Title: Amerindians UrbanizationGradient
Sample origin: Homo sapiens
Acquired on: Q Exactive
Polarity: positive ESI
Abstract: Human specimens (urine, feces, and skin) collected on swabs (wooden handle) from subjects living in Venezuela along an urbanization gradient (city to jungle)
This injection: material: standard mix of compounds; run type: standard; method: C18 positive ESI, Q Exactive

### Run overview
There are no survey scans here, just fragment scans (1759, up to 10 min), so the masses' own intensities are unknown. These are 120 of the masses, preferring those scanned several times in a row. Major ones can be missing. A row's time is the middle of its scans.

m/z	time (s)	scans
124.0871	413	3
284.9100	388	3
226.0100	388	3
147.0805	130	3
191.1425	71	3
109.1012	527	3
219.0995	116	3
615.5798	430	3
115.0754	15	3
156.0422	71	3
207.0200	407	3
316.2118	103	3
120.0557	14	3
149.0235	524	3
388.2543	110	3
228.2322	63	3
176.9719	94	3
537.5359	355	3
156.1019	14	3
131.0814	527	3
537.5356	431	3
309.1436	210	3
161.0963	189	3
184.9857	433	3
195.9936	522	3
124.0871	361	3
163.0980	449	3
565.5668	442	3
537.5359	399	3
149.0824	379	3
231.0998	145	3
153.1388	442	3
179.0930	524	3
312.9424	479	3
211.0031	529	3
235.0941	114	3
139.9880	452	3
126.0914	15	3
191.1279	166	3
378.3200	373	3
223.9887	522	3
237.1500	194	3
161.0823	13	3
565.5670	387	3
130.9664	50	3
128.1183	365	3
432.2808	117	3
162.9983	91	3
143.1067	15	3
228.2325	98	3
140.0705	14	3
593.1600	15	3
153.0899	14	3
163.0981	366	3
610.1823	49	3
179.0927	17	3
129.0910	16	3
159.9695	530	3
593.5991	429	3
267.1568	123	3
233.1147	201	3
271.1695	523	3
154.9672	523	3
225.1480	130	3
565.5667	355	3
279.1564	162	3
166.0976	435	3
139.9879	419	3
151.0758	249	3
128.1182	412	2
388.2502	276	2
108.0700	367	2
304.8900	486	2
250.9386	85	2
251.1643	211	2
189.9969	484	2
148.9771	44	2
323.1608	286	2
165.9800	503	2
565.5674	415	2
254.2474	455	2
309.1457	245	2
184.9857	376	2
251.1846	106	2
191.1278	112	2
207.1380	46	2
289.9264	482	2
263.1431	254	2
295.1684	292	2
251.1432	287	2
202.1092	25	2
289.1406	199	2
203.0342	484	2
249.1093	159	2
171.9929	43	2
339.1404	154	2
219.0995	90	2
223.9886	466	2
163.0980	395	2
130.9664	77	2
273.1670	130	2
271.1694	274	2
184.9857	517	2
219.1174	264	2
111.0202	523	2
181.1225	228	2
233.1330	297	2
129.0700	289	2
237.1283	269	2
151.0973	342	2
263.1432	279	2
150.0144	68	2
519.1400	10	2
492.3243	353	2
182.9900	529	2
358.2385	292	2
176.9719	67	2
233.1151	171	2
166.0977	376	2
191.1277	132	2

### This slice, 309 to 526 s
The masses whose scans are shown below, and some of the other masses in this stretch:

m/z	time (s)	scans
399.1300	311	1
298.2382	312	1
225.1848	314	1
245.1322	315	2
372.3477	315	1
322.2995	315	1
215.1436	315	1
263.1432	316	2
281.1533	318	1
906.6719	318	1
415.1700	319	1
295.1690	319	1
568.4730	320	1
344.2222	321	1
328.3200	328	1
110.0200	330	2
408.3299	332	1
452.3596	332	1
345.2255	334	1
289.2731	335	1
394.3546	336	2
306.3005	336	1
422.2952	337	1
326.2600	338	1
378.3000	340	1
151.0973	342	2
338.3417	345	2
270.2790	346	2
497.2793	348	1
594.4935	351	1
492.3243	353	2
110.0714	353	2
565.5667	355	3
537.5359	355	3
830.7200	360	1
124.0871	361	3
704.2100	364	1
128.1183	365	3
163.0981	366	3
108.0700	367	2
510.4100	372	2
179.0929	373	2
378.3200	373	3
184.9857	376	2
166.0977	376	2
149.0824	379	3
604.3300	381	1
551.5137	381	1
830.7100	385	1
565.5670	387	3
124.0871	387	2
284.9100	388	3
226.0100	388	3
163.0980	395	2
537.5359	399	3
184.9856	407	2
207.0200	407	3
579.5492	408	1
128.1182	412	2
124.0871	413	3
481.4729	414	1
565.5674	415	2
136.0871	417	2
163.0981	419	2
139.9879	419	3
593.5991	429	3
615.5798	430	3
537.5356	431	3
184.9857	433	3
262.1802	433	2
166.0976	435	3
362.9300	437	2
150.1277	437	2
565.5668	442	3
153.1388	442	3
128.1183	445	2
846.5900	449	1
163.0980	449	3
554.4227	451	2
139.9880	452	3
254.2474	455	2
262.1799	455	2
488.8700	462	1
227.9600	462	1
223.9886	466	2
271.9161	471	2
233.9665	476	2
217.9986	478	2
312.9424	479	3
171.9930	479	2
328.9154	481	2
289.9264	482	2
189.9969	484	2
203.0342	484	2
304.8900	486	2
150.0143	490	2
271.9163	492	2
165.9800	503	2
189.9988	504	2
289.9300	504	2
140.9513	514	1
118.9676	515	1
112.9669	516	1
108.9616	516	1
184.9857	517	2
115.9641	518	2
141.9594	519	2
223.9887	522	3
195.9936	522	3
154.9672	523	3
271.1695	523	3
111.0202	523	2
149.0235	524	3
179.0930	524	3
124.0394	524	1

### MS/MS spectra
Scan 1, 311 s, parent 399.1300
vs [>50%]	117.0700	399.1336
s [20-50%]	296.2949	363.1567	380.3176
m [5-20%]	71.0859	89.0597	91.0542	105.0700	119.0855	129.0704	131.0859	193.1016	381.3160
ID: By mass alone: 131.0859 C10H11+, 129.0704 C10H9+, 119.0855 C9H11+, 117.0700 C9H9+, 105.0700 C8H9+, 91.0542 C7H7+, 89.0597 C4H9O2+, 71.0859 C5H11+. No formula scored well. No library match.

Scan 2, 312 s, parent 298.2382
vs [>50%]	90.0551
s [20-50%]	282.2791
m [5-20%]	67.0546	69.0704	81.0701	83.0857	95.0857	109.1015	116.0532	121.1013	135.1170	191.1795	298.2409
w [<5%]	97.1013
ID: C17H31NO3, seen as [M+H]+: FA 14:1 amide of alanine. Double-bond position and branching are not determined.
Peaks: 81.0701 C6H9+ | 83.0857 C6H11+ | 90.0551 C3H8NO2+ | 95.0857 C7H11+ | 97.1013 C7H13+ | 109.1015 C8H13+ | 121.1013 C9H13+ | 135.1170 C10H15+ | 191.1795 C14H23+ | 298.2409 C17H32NO3+ (precursor)

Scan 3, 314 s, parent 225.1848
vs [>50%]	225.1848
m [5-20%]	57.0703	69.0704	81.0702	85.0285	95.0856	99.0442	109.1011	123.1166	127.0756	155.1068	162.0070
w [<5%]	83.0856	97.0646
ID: Ion formula C14H25O2+; adduct and structure open.
Peaks: 57.0703 C4H9+ | 69.0704 C5H9+ | 81.0702 C6H9+ | 83.0856 C6H11+ | 85.0285 C4H5O2+ | 95.0856 C7H11+ | 97.0646 C6H9O+ | 99.0442 C5H7O2+ | 109.1011 C8H13+ | 123.1166 C9H15+ | 127.0756 C7H11O2+ loss of C7H14 | 155.1068 C9H15O2+ loss of C5H10 | 225.1848 C14H25O2+ (precursor)

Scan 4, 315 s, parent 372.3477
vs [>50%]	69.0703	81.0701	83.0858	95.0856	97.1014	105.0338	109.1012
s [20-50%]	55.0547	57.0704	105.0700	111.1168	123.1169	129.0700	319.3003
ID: Ion formula C22H46NO3+; adduct and structure open.
Peaks: 55.0547 C4H7+ | 57.0704 C4H9+ | 69.0703 C5H9+ | 81.0701 C6H9+ | 83.0858 C6H11+ | 95.0856 C7H11+ | 97.1014 C7H13+ | 105.0700 C8H9+ | 109.1012 C8H13+ | 111.1168 C8H15+ | 123.1169 C9H15+ | 319.3003 C22H39O+ loss of 2 H2O + NH3

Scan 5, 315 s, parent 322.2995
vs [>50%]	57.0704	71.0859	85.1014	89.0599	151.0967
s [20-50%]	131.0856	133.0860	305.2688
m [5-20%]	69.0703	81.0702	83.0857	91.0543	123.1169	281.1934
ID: By mass alone: 91.0543 C7H7+, 89.0599 C4H9O2+, 85.1014 C6H13+, 83.0857 C6H11+, 81.0702 C6H9+, 71.0859 C5H11+, 69.0703 C5H9+, 57.0704 C4H9+. No formula scored well. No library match.

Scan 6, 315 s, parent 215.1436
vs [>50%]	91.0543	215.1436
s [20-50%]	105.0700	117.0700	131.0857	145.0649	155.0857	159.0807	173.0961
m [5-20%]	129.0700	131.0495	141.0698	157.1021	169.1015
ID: Ion formula C15H19O+; adduct and structure open.
Peaks: 91.0543 C7H7+ | 105.0700 C8H9+ | 117.0700 C9H9+ loss of C6H10O | 129.0700 C10H9+ loss of C5H10O | 131.0495 C9H7O+ loss of C6H12 | 131.0857 C10H11+ loss of C5H8O | 141.0698 C11H9+ loss of C4H10O | 145.0649 C10H9O+ loss of C5H10 | 155.0857 C12H11+ loss of C3H8O | 157.1021 C12H13+ loss of C3H6O | 159.0807 C11H11O+ loss of C4H8 | 169.1015 C13H13+ loss of C2H6O | 173.0961 C12H13O+ loss of C3H6 | 215.1436 C15H19O+ (precursor)

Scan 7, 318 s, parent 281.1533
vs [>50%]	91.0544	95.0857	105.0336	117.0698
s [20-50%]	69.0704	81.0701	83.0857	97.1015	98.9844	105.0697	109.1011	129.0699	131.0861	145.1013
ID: Tentative composition C19H21O2+.
Peaks: 69.0704 C5H9+ | 81.0701 C6H9+ | 83.0857 C6H11+ | 91.0544 C7H7+ | 95.0857 C7H11+ | 97.1015 C7H13+ | 105.0336 C7H5O+ | 105.0697 C8H9+ | 109.1011 C8H13+ | 117.0698 C9H9+ | 129.0699 C10H9+ | 131.0861 C10H11+ | 145.1013 C11H13+

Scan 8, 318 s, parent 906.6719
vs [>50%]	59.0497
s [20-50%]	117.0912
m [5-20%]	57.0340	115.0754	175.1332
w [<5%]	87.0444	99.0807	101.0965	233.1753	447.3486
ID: [M+NH4]+ of C45H92O16, probably CC(O)COC(C)COC(C)COC(C)COC(C)COC(C)COC(C)COC(C)COC(C)COC(C)COC(C)COC(C)COC(C)COC(C)COC(C)CO.
Peaks: 57.0340 C3H5O+ | 59.0497 C3H7O+ | 115.0754 C6H11O2+ | 117.0912 C6H13O2+ | 175.1332 C9H19O3+ | 233.1753 C12H25O4+
Candidates for C45H92O16 [M+NH4]+, with the chance of each: CC(O)COC(C)COC(C)COC(C)COC(C)COC(C)COC(C)COC(C)COC(C)COC(C)COC(C)COC(C)COC(C)COC(C)COC(C)CO (78%) | none of these (22%)

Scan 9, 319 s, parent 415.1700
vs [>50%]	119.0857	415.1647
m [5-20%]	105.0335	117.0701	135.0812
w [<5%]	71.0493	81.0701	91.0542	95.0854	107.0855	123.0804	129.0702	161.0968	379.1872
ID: Tentative formulas, best first: C30H23O2+ 0.66; C18H27N2O9+ 0.09. If C30H23O2+: fragments: 161.0968 C11H13O+, 135.0812 C9H11O+, 129.0702 C10H9+, 123.0804 C8H11O+, 119.0857 C9H11+, 117.0701 C9H9+, 107.0855 C8H11+, 105.0335 C7H5O+, 95.0854 C7H11+, 81.0701 C6H9+, 71.0493 C4H7O+. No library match.

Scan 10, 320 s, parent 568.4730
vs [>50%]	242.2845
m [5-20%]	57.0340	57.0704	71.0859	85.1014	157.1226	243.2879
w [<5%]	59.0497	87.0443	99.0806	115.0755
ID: Formula only (level 4): C37H61NO3, [M+H]+.
Peaks: 57.0340 C3H5O+ | 57.0704 C4H9+ | 71.0859 C5H11+ | 85.1014 C6H13+ | 157.1226 C9H17O2+ | 242.2845 C16H36N+

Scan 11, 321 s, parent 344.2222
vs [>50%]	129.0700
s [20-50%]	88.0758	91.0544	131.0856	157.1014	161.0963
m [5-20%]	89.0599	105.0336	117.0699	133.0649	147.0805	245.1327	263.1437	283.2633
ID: Ion formula C21H30NO3+; adduct and structure open.
Peaks: 91.0544 C7H7+ | 105.0336 C7H5O+ | 117.0699 C9H9+ | 129.0700 C10H9+ | 131.0856 C10H11+ | 133.0649 C9H9O+ | 147.0805 C10H11O+ | 157.1014 C12H13+ | 161.0963 C11H13O+ | 245.1327 C19H17+ | 263.1437 C19H19O+

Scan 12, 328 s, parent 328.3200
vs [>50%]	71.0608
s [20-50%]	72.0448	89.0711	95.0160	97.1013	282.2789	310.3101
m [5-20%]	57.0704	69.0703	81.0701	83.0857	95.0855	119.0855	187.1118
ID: Tentative composition C20H42NO2+.
Peaks: 57.0704 C4H9+ | 69.0703 C5H9+ | 72.0448 C3H6NO+ | 81.0701 C6H9+ | 83.0857 C6H11+ | 95.0855 C7H11+ | 97.1013 C7H13+ | 119.0855 C9H11+ | 282.2789 C18H36NO+ loss of C2H6O | 310.3101 C20H40NO+ loss of H2O

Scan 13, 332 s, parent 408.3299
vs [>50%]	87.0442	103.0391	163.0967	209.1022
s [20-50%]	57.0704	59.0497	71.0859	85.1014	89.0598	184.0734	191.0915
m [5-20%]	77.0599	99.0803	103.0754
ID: Ion C21H46NO6+, likely [M+NH4]+ of C21H42O6; structure open.
Peaks: 57.0704 C4H9+ | 59.0497 C3H7O+ | 71.0859 C5H11+ | 77.0599 C3H9O2+ | 85.1014 C6H13+ | 87.0442 C4H7O2+ | 99.0803 C6H11O+ | 103.0391 C4H7O3+ | 103.0754 C5H11O2+ | 163.0967 C7H15O4+ | 191.0915 C8H15O5+ | 209.1022 C8H17O6+

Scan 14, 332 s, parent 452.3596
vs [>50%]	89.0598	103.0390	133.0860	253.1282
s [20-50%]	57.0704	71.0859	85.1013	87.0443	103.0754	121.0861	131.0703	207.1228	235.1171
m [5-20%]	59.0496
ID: Ion C23H50NO7+, likely [M+NH4]+ of C23H46O7; structure open. Class: Carboxylic acids and derivatives.
Peaks: 57.0704 C4H9+ | 59.0496 C3H7O+ | 71.0859 C5H11+ | 85.1013 C6H13+ | 87.0443 C4H7O2+ | 89.0598 C4H9O2+ | 103.0390 C4H7O3+ | 103.0754 C5H11O2+ | 121.0861 C5H13O3+ | 131.0703 C6H11O3+ | 133.0860 C6H13O3+ | 207.1228 C9H19O5+ | 235.1171 C10H19O6+ | 253.1282 C10H21O7+

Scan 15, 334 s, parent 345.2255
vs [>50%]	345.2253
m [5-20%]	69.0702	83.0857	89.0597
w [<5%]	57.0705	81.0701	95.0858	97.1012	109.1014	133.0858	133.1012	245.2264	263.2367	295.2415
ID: By mass alone: 133.1012 C10H13+, 109.1014 C8H13+, 97.1012 C7H13+, 95.0858 C7H11+, 89.0597 C4H9O2+, 83.0857 C6H11+, 81.0701 C6H9+, 69.0702 C5H9+, 57.0705 C4H9+. No formula scored well. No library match.

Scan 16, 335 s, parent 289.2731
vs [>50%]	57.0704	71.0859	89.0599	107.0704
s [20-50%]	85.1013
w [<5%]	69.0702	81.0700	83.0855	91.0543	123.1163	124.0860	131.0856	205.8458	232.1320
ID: Ion C17H37O3+, likely [M+H]+ of C17H36O3; structure open.
Peaks: 57.0704 C4H9+ | 71.0859 C5H11+ | 85.1013 C6H13+ | 107.0704 C4H11O3+
Candidates for C17H36O3 [M+H]+, with the chance of each: 2-(2-tridecoxyethoxy)ethanol, CCCCCCCCCCCCCOCCOCCO (27%) | none of these (73%)

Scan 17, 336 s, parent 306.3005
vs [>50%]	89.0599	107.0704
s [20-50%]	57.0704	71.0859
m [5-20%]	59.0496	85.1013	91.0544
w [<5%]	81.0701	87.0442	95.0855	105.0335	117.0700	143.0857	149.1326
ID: Comes out with scan 16, and the two masses fit one molecule, C17H36O3, as [M+H]+ there and [M+NH4]+ here. So this ion is probably C17H40NO3+.
Peaks: 57.0704 C4H9+ | 59.0496 C3H7O+ | 71.0859 C5H11+ | 85.1013 C6H13+ | 107.0704 C4H11O3+
Candidates for C17H36O3 [M+NH4]+, with the chance of each: 2-(2-tridecoxyethoxy)ethanol, CCCCCCCCCCCCCOCCOCCO (16%) | none of these (84%)

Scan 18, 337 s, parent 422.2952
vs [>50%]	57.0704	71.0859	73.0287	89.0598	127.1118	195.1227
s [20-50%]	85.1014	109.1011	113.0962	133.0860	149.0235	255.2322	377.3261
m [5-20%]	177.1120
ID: By mass alone: 133.0860 C6H13O3+, 127.1118 C8H15O+, 113.0962 C7H13O+, 109.1011 C8H13+, 89.0598 C4H9O2+, 85.1014 C6H13+, 73.0287 C3H5O2+, 71.0859 C5H11+, 57.0704 C4H9+. Tentative formulas, best first: C21H44NO5S+ 0.14. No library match.

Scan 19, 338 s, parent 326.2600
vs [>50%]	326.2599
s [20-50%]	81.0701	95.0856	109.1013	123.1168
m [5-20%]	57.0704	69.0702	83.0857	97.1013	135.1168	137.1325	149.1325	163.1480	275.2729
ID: By mass alone: 163.1480 C12H19+, 149.1325 C11H17+, 137.1325 C10H17+, 135.1168 C10H15+, 123.1168 C9H15+, 109.1013 C8H13+, 97.1013 C7H13+, 95.0856 C7H11+, 83.0857 C6H11+, 81.0701 C6H9+, 69.0702 C5H9+, 57.0704 C4H9+. No formula scored well. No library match.

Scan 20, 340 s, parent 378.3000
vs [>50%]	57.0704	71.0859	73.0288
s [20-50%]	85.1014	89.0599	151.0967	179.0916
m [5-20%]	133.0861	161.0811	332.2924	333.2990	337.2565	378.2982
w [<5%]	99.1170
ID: Tentative composition C21H41NNaO3+. Another ion of the same compound would help confirm this.
Peaks: 57.0704 C4H9+ | 71.0859 C5H11+ | 73.0288 C3H5O2+ | 85.1014 C6H13+ | 99.1170 C7H15+ | 332.2924 C20H39NNaO+ loss of CH2O2 | 378.2982 C21H41NNaO3+ (precursor)

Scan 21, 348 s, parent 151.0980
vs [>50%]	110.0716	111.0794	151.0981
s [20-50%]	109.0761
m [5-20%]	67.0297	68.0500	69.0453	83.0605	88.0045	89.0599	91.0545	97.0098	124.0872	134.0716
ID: Ion formula C7H11N4+; adduct and structure open.
Peaks: 67.0297 C3H3N2+ loss of C4H8N2 | 68.0500 C4H6N+ loss of C3H5N3 | 69.0453 C3H5N2+ loss of C4H6N2 | 83.0605 C4H7N2+ loss of C3H4N2 | 109.0761 C6H9N2+ loss of CH2N2 | 110.0716 C5H8N3+ loss of C2H3N | 124.0872 C6H10N3+ loss of HCN | 134.0716 C7H8N3+ loss of NH3 | 151.0981 C7H11N4+ (precursor)

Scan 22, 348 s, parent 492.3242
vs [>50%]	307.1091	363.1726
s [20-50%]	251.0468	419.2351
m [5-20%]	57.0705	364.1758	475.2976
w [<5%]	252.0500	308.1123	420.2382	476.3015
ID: Tentatively bis(2,4-ditert-butylphenyl) hydrogen phosphate, CC(C)(C)c1ccc(OP(=O)(O)Oc2ccc(C(C)(C)C)cc2C(C)(C)C)c(C(C)(C)C)c1 (C28H43O4P, [M+NH4]+). Class: Organic phosphoric acids and derivatives.
Peaks: 57.0705 C4H9+ | 251.0468 C12H12O4P+ | 307.1091 C16H20O4P+ | 363.1726 C20H28O4P+ | 419.2351 C24H36O4P+ loss of C4H11N | 475.2976 C28H44O4P+ loss of NH3
Candidates for C28H43O4P [M+NH4]+, with the chance of each: bis(2,4-ditert-butylphenyl) hydrogen phosphate, CC(C)(C)c1ccc(OP(=O)(O)Oc2ccc(C(C)(C)C)cc2C(C)(C)C)c(C(C)(C)C)c1 (64%) | bis(2,6-ditert-butylphenyl) hydrogen phosphate, CC(C)(C)c1cccc(C(C)(C)C)c1OP(=O)(O)Oc1c(C(C)(C)C)cccc1C(C)(C)C (4%) | bis(3,5-ditert-butylphenyl) hydrogen phosphate, CC(C)(C)c1cc(OP(=O)(O)Oc2cc(C(C)(C)C)cc(C(C)(C)C)c2)cc(C(C)(C)C)c1 (3%) | none of these (29%)

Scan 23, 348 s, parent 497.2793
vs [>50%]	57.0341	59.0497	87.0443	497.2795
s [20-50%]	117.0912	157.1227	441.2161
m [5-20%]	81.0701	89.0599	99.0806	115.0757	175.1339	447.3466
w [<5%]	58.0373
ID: Appears at about the same time as scan 22, and together they fit one molecule, C28H43O4P, as [M+NH4]+ there and [M+Na]+ here. That would make the ion C28H43NaO4P+.
Peaks: 57.0341 C3H5O+ | 59.0497 C3H7O+ | 81.0701 C6H9+ | 99.0806 C6H11O+ | 441.2161 C24H35NaO4P+ loss of C4H8 | 497.2795 C28H43NaO4P+ (precursor)

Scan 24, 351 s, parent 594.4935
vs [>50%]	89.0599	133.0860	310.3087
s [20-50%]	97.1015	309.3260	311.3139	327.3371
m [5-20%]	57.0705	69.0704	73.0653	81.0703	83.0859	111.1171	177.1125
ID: By mass alone: 133.0860 C6H13O3+, 111.1171 C8H15+, 97.1015 C7H13+, 89.0599 C4H9O2+, 83.0859 C6H11+, 81.0703 C6H9+, 73.0653 C4H9O+, 69.0704 C5H9+, 57.0705 C4H9+. No formula scored well. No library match.

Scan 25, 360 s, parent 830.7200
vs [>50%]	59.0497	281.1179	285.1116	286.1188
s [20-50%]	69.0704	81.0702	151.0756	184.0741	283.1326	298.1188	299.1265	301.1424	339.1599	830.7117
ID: By mass alone: 81.0702 C6H9+, 69.0704 C5H9+, 59.0497 C3H7O+. No formula scored well. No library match.

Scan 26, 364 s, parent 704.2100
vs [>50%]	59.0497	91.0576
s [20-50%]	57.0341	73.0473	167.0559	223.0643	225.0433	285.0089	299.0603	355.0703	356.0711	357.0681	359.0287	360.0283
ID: Reads as siloxane background ion. A better scan would help confirm this.

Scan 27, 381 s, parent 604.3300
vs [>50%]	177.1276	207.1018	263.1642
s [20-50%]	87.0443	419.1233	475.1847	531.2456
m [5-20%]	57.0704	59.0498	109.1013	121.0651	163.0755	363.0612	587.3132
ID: By mass alone: 121.0651 C8H9O+, 109.1013 C8H13+, 87.0443 C4H7O2+, 59.0498 C3H7O+, 57.0704 C4H9+. No formula scored well. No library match.

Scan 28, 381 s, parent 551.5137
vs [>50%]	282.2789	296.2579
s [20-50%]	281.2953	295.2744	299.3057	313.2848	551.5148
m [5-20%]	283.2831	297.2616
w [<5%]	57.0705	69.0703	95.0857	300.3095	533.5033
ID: Tentative composition C34H67N2O3+.
Peaks: 281.2953 C18H37N2+ | 282.2789 C18H36NO+ | 295.2744 C18H35N2O+ | 296.2579 C18H34NO2+ | 299.3057 C18H39N2O+ | 313.2848 C18H37N2O2+ | 551.5148 C34H67N2O3+ (precursor)

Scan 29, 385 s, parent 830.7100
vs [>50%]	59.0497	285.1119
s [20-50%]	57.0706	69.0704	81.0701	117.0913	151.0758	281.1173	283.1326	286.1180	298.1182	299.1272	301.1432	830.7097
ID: By mass alone: 117.0913 C6H13O2+, 81.0701 C6H9+, 69.0704 C5H9+, 59.0497 C3H7O+, 57.0706 C4H9+. No formula scored well. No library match.

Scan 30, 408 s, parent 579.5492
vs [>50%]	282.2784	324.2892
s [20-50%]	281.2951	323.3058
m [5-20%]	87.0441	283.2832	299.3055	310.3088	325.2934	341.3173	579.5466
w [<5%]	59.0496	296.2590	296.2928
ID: Ion C36H71N2O3+, likely [M+H]+ of C36H70N2O3; structure open.
Peaks: 59.0496 C3H7O+ | 87.0441 C4H7O2+ | 281.2951 C18H37N2+ | 282.2784 C18H36NO+ | 299.3055 C18H39N2O+ | 323.3058 C20H39N2O+ | 324.2892 C20H38NO2+ | 341.3173 C20H41N2O2+ | 579.5466 C36H71N2O3+ (precursor)
Candidates for C36H70N2O3 [M+H]+, with the chance of each: CCCCCCCCCCCCCCCC(=O)NCCN(C(C)=O)C(=O)CCCCCCCCCCCCCCC (in silico) (22%) | none of these (78%)

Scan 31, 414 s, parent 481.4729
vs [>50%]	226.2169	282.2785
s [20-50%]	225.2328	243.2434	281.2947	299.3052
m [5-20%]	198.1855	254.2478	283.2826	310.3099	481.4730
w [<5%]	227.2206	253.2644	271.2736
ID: Ion C30H61N2O2+, likely [M+H]+ of C30H60N2O2; structure open.
Peaks: 198.1855 C12H24NO+ | 225.2328 C14H29N2+ | 226.2169 C14H28NO+ | 243.2434 C14H31N2O+ | 253.2644 C16H33N2+ | 254.2478 C16H32NO+ | 281.2947 C18H37N2+ | 282.2785 C18H36NO+ | 299.3052 C18H39N2O+ | 310.3099 C20H40NO+ | 481.4730 C30H61N2O2+ (precursor)
Candidates for C30H60N2O2 [M+H]+, with the chance of each: CCCCCCCCCCCCCCCC(=O)NCCNC(=O)CCCCCCCCCCC (in silico) (18%) | none of these (82%)

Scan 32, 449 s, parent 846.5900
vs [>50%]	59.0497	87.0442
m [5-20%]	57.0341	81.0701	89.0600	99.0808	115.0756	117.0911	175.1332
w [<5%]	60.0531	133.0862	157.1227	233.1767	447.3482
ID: By mass alone: 117.0911 C6H13O2+, 115.0756 C6H11O2+, 99.0808 C6H11O+, 89.0600 C4H9O2+, 87.0442 C4H7O2+, 81.0701 C6H9+, 59.0497 C3H7O+, 57.0341 C3H5O+. No formula scored well. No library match.

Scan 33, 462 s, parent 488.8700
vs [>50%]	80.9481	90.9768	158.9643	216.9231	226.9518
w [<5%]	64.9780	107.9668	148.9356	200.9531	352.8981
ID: Reads as inorganic or metal-containing ion.

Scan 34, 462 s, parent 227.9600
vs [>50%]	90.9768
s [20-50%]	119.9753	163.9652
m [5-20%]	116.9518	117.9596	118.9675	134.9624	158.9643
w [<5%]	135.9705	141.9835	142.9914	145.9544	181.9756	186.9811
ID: Reads as inorganic or metal-containing ion.

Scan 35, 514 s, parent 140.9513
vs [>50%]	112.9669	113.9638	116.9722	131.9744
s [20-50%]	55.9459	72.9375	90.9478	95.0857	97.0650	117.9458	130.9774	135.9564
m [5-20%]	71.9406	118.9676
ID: Reads as inorganic or metal-containing ion.

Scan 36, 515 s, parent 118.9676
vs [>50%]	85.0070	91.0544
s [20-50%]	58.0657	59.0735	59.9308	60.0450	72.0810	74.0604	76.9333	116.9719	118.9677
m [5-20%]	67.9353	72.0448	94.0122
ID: No formula scored well. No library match.

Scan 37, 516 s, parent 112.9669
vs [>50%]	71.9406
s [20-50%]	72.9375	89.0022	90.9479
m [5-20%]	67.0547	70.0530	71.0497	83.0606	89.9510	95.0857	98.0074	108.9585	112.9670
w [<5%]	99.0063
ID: Reads as inorganic or metal-containing ion.

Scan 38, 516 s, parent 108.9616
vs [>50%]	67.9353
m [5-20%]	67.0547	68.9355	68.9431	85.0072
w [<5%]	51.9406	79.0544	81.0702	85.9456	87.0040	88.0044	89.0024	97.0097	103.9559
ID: Reads as inorganic or metal-containing ion.

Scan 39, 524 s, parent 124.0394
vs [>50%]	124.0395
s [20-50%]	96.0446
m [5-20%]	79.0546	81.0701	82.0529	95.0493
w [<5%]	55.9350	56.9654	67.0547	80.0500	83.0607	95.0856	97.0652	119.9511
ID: Ion C6H6NO2+, likely [M+H]+ of C6H5NO2; structure open.

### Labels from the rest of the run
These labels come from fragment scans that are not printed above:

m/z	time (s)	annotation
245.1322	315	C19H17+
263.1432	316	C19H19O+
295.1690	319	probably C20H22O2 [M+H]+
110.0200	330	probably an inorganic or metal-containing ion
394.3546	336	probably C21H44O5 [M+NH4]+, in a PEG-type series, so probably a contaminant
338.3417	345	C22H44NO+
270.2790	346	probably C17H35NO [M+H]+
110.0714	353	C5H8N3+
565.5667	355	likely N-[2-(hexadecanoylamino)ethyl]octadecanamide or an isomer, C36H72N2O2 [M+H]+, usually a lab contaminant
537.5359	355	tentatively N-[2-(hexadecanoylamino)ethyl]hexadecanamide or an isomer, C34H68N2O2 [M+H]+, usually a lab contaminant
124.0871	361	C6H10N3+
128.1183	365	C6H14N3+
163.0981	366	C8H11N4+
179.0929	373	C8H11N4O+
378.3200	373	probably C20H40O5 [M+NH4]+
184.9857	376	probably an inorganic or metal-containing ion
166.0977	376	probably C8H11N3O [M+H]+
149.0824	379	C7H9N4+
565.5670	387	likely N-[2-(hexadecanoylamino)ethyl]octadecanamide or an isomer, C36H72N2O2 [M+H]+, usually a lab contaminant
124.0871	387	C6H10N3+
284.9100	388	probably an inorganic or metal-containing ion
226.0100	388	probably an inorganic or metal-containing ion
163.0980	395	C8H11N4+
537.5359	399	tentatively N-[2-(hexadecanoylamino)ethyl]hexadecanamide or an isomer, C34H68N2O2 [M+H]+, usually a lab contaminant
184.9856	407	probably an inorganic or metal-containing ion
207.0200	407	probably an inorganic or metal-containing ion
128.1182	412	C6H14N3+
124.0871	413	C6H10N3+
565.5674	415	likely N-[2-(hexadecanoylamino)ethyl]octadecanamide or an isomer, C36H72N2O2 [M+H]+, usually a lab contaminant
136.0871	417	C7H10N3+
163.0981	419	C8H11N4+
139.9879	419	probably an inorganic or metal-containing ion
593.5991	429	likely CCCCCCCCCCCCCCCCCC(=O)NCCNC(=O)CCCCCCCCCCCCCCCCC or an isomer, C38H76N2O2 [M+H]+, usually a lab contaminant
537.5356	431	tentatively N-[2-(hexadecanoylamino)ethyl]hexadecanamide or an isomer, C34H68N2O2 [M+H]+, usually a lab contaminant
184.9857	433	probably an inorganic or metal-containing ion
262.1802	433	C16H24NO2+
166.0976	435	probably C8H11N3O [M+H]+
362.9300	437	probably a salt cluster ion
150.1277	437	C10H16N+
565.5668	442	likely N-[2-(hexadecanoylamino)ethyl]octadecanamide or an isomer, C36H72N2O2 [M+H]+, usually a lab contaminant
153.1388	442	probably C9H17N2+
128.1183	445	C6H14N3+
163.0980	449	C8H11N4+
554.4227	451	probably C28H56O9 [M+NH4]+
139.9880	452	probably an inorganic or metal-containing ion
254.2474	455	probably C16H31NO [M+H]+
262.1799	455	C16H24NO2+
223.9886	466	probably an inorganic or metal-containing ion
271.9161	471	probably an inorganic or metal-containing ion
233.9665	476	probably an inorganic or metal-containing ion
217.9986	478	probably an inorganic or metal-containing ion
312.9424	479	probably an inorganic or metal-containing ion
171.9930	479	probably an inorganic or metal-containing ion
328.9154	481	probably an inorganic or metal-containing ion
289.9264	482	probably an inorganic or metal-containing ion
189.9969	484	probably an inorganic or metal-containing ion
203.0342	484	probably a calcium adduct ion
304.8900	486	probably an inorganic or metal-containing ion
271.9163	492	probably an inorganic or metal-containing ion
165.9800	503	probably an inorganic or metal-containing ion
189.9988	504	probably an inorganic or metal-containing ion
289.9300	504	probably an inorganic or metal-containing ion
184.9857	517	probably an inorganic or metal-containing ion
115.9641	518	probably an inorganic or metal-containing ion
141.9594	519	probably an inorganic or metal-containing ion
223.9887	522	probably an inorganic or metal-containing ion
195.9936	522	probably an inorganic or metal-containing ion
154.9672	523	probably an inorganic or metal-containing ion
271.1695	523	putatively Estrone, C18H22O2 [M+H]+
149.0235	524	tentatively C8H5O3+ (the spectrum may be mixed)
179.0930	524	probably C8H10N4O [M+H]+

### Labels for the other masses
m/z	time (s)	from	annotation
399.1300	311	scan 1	unknown
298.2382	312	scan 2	putatively FA 14:1 amide of alanine, C17H31NO3 [M+H]+
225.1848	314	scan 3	C14H25O2+
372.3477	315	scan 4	C22H46NO3+
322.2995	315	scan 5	unknown
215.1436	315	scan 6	C15H19O+
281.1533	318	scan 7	tentatively C19H21O2+
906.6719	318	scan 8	likely CC(O)COC(C)COC(C)COC(C)COC(C)COC(C)COC(C)COC(C)COC(C)COC(C)COC(C)COC(C)COC(C)COC(C)COC(C)CO, C45H92O16 [M+NH4]+, usually a lab contaminant
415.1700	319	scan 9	unknown
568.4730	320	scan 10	probably C37H61NO3 [M+H]+
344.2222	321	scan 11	C21H30NO3+
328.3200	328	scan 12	tentatively C20H42NO2+
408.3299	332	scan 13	probably C21H42O6 [M+NH4]+
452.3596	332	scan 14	probably C23H46O7 [M+NH4]+
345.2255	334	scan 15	unknown
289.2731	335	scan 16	probably C17H36O3 [M+H]+
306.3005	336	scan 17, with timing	probably [M+NH4]+ of the molecule that gives 289.2731 (C17H36O3)
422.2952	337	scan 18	unknown
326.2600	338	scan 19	unknown
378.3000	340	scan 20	tentatively C21H41NNaO3+
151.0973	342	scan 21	C7H11N4+
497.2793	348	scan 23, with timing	probably [M+Na]+ of the molecule that gives 492.3243 (C28H43O4P), usually a lab contaminant
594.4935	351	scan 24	unknown
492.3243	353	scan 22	tentatively bis(2,4-ditert-butylphenyl) hydrogen phosphate, C28H43O4P [M+NH4]+, usually a lab contaminant
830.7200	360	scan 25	unknown
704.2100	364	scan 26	probably a siloxane background ion
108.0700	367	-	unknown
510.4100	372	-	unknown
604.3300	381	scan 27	unknown
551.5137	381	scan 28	tentatively C34H67N2O3+
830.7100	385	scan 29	unknown
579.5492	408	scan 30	probably C36H70N2O3 [M+H]+
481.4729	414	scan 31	probably C30H60N2O2 [M+H]+
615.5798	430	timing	probably [M+Na]+ of the molecule that gives 593.5991 (C38H76N2O2), usually a lab contaminant
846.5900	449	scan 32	unknown
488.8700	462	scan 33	probably an inorganic or metal-containing ion
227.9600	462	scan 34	probably an inorganic or metal-containing ion
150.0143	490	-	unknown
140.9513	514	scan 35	probably an inorganic or metal-containing ion
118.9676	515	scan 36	unknown
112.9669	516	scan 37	probably an inorganic or metal-containing ion
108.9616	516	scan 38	probably an inorganic or metal-containing ion
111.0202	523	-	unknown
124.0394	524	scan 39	probably C6H5NO2 [M+H]+

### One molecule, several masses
- At 335 s, 2 masses probably come from one molecule, C17H36O3: 289.2731 [M+H]+ and 306.3005 [M+NH4]+.
- At 353 s, 2 masses probably come from one molecule, tentatively bis(2,4-ditert-butylphenyl) hydrogen phosphate (C28H43O4P), usually a lab contaminant: 492.3243 [M+NH4]+ and 497.2793 [M+Na]+.
- At 429 s, 2 masses probably come from one molecule, likely CCCCCCCCCCCCCCCCCC(=O)NCCNC(=O)CCCCCCCCCCCCCCCCC or an isomer (C38H76N2O2), usually a lab contaminant: 593.5991 [M+H]+ and 615.5798 [M+Na]+.